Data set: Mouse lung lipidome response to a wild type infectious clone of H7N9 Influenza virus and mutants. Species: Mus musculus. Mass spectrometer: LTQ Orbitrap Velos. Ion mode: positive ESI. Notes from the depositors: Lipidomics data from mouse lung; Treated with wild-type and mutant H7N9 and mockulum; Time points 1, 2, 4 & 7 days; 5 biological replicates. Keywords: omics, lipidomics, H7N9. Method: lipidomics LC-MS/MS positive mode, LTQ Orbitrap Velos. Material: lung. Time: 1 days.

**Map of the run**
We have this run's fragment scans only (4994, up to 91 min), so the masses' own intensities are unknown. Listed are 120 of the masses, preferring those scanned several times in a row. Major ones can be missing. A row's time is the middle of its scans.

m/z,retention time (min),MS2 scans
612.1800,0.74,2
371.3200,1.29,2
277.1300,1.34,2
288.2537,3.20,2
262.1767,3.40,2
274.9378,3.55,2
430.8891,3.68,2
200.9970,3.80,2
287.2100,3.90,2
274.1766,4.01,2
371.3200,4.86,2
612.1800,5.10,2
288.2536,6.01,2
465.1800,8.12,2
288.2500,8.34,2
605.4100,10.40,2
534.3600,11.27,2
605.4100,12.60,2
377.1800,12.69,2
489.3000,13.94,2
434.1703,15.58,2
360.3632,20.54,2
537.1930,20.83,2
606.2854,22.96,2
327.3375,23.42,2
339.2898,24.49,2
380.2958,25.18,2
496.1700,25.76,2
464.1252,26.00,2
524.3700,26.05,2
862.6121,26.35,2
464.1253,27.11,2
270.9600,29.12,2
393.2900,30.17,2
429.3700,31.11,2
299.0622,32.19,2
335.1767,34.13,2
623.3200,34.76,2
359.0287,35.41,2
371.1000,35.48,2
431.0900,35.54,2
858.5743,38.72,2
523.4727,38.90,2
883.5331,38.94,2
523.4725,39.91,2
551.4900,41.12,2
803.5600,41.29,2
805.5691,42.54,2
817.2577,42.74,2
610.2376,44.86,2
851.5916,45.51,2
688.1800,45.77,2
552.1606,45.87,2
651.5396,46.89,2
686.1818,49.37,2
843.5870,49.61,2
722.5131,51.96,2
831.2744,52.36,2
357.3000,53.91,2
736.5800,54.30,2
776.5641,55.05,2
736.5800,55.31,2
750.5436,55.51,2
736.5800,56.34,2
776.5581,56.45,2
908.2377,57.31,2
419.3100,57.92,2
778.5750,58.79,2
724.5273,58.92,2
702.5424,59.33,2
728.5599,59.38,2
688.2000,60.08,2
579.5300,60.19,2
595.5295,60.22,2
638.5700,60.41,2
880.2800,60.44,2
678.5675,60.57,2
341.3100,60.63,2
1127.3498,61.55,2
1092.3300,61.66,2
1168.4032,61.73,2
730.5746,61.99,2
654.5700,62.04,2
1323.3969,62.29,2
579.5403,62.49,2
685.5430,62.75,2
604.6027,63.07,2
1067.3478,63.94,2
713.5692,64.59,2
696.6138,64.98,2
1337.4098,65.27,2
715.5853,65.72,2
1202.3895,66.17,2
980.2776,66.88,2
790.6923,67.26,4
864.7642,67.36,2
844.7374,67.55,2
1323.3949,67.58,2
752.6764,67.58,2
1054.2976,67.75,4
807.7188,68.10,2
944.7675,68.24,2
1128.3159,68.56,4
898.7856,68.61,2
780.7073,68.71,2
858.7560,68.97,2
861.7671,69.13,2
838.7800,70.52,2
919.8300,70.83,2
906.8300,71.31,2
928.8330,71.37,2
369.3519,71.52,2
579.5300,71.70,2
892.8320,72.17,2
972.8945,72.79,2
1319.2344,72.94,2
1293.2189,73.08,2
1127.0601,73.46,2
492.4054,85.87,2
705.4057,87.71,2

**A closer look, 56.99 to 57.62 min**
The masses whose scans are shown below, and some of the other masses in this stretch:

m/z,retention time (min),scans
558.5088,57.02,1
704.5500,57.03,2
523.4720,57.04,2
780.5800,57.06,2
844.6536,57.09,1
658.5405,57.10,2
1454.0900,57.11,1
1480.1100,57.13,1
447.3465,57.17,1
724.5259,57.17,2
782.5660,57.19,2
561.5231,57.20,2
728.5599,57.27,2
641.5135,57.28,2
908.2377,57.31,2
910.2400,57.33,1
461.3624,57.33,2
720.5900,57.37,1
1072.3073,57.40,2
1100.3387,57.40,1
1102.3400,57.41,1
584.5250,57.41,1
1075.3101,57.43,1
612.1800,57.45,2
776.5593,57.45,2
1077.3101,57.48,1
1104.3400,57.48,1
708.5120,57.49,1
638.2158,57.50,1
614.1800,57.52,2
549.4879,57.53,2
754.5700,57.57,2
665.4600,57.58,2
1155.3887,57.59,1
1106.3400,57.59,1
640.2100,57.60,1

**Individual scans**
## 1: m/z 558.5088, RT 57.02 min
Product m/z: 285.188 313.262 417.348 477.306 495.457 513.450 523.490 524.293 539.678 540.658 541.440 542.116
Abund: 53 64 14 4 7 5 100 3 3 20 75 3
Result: Best ion formula, uncertain: C33H68NO5+. A better scan would help confirm this. Much of the strong signal is not assigned to this ion.

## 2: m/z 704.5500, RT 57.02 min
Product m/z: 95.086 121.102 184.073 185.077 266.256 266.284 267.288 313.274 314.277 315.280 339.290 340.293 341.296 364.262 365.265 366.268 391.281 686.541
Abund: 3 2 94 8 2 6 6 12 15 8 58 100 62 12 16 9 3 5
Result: Best ion formula, uncertain: C39H77NO7P+. The selected precursor is its M+2 isotope peak. Confidence 0.54.

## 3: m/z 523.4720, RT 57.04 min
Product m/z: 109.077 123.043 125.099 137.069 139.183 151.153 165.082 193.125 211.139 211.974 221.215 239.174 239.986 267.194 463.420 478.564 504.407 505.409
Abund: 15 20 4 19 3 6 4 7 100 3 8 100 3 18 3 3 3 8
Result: The ion is C33H63O4+. A better scan would help confirm this.

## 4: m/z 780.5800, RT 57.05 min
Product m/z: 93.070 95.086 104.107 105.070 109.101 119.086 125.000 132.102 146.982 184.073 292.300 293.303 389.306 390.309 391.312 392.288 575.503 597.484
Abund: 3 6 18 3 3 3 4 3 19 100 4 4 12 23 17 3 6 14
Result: Low-mass fragments fit 104.107 C5H14NO+, 95.086 C7H11+. Often a marker: 104.107 (choline); isomers are possible.

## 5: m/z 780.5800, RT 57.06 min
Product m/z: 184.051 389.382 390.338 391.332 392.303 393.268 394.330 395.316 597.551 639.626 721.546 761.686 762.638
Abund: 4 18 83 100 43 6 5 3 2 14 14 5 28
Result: Best ion formula, uncertain: C45H81NO7P+. The selected precursor is its M+2 isotope peak.

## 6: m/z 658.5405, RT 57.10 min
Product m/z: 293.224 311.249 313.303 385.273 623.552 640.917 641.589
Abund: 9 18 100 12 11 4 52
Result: The ion is C41H72NO5+. A better scan would help confirm this. Much of the strong signal is not assigned to this ion.

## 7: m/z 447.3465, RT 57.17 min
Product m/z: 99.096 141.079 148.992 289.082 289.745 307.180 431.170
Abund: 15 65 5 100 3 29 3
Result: Best ion formula, uncertain: C28H47O4+. A better scan would help confirm this. Much of the strong signal is not assigned to this ion.

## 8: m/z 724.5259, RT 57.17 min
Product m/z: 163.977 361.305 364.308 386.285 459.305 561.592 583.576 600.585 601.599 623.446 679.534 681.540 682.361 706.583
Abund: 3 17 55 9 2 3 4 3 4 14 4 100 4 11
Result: Best ion formula, uncertain: C41H75NO7P+. A better scan would help confirm this. Much of the strong signal is not assigned to this ion.

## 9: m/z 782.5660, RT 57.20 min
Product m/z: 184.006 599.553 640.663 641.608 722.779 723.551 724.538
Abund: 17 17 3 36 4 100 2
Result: The ion is C42H82NNaO8P+. A better scan would help confirm this.

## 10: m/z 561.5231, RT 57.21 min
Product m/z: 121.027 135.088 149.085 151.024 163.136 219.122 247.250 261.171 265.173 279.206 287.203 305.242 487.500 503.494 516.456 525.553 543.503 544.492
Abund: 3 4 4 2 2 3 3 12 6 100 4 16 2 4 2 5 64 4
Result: Best ion formula, uncertain: C37H69O3+. A better scan would help confirm this. Much of the strong signal is not assigned to this ion.

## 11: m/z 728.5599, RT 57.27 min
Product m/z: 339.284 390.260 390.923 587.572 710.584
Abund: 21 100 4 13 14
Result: The ion is C41H79NO7P+. A better scan would help confirm this.

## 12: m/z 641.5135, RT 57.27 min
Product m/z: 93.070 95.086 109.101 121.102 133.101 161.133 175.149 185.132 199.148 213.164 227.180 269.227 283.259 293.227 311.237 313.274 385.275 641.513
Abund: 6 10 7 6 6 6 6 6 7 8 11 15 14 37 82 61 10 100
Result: Best ion formula, uncertain: C41H69O5+.
Peaks:
- 93.070: C7H9+
- 95.086: C7H11+
- 109.101: C8H13+
- 121.102: C9H13+
- 133.101: C10H13+
- 161.133: C12H17+
- 175.149: C13H19+
- 185.132: C14H17+
- 199.148: C15H19+
- 213.164: C16H21+
- 227.180: C17H23+
- 269.227: C20H29+
- 293.227: C22H29+
- 311.237: C22H31O+
- 313.274: C19H37O3+
- 385.275: C25H37O3+
- 641.513: precursor

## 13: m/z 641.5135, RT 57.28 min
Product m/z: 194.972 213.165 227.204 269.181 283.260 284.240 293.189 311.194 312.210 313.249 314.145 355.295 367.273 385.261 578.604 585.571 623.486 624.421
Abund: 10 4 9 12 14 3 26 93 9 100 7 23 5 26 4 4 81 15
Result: The ion is C41H69O5+. A better scan would help confirm this. Much of the strong signal is not assigned to this ion.

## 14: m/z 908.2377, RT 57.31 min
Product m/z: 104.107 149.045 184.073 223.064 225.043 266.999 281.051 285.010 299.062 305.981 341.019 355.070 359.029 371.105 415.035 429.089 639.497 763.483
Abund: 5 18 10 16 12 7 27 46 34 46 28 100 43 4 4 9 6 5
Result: Low-mass fragments fit 149.045 C5H9O5+, 104.107 C5H14NO+.

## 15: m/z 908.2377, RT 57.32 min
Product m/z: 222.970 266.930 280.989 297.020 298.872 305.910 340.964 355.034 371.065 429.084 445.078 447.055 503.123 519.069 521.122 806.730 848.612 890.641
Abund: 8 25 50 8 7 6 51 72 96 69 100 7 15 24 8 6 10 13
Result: Likely siloxane background ion. A better scan would help confirm this. Confidence 0.93.

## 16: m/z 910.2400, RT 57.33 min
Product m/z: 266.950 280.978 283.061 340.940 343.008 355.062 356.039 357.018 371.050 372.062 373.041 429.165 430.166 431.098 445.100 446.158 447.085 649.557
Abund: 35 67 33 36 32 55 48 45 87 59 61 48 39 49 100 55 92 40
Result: Likely siloxane background ion. A better scan would help confirm this. Confidence 0.93.

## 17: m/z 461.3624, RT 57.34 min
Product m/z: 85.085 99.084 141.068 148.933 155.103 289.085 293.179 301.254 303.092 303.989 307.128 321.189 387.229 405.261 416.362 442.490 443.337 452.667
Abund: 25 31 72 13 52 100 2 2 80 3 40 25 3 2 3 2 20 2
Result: Best ion formula, uncertain: C29H49O4+. A better scan would help confirm this. Much of the strong signal is not assigned to this ion.

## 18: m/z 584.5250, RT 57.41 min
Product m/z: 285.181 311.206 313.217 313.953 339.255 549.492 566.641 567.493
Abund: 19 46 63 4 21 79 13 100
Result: Best ion formula, uncertain: C35H70NO5+. A better scan would help confirm this.

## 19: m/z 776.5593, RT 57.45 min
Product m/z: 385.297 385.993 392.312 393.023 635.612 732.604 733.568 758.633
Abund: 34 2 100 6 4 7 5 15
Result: The ion is C45H79NO7P+. A better scan would help confirm this.

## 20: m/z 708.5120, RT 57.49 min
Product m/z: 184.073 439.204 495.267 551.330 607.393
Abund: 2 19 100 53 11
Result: Candidate ion formulas, none certain: C44H71NO4P+ 0.16.

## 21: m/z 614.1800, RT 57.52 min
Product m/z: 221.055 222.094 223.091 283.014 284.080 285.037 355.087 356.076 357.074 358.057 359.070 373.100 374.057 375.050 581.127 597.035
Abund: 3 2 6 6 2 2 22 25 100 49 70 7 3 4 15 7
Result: Candidate ion formulas, none certain: C29H32N3O10S+ 0.09.

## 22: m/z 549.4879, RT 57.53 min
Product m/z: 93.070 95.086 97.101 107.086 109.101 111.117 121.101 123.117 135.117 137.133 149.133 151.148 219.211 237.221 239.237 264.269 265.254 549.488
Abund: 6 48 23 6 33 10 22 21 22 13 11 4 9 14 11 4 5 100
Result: The ion is C35H65O4+. Confidence 0.99. Class: Glycerolipids.
Peaks:
- 93.070: C7H9+
- 95.086: C7H11+
- 97.101: C7H13+
- 107.086: C8H11+
- 109.101: C8H13+
- 111.117: C8H15+
- 121.101: C9H13+
- 123.117: C9H15+
- 135.117: C10H15+
- 137.133: C10H17+
- 149.133: C11H17+
- 151.148: C11H19+
- 219.211: C16H27+
- 237.221: C16H29O+
- 239.237: C16H31O+
- 549.488: precursor

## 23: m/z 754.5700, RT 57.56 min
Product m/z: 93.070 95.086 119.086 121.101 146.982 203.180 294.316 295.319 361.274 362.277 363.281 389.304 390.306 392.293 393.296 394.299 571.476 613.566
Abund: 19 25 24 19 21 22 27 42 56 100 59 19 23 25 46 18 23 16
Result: Low-mass fragments fit 121.101 C9H13+, 119.086 C9H11+, 95.086 C7H11+, 93.070 C7H9+.

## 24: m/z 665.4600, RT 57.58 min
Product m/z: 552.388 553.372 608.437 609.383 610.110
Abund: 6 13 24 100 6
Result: Best ion formula, uncertain: C42H64O4P+. The selected precursor is its M+2 isotope peak.

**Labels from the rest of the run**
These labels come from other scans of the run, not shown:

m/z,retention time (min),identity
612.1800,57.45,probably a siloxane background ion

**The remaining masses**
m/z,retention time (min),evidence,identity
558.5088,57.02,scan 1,tentatively C33H68NO5+ (the spectrum may be mixed)
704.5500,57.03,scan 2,perhaps an isotope peak of C39H77NO7P+
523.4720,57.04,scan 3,probably C33H63O4+
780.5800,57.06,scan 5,perhaps an isotope peak of C45H81NO7P+
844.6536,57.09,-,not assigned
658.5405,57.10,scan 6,probably C41H72NO5+ (the spectrum may be mixed)
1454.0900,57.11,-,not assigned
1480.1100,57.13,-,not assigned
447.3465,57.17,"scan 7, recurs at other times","tentatively C28H47O4+ (the spectrum may be mixed) (perhaps background, or a peak's tail)"
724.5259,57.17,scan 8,tentatively C41H75NO7P+ (the spectrum may be mixed)
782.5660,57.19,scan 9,probably C42H82NNaO8P+
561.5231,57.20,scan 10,tentatively C37H69O3+ (the spectrum may be mixed)
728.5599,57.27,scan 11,probably C41H79NO7P+
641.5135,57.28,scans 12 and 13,tentatively C41H69O5+
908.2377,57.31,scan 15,probably a siloxane background ion
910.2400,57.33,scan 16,probably a siloxane background ion
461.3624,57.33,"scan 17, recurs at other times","tentatively C29H49O4+ (the spectrum may be mixed) (perhaps background, or a peak's tail)"
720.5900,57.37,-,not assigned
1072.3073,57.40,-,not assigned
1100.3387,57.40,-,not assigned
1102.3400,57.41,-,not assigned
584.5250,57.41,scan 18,tentatively C35H70NO5+
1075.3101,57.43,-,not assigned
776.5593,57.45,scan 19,probably C45H79NO7P+
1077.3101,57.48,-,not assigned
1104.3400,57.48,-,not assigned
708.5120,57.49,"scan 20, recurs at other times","not assigned (perhaps background, or a peak's tail)"
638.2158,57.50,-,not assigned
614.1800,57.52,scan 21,not assigned
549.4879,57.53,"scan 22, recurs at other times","C35H65O4+ (perhaps background, or a peak's tail)"
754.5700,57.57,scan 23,not assigned
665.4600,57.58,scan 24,perhaps an isotope peak of C42H64O4P+
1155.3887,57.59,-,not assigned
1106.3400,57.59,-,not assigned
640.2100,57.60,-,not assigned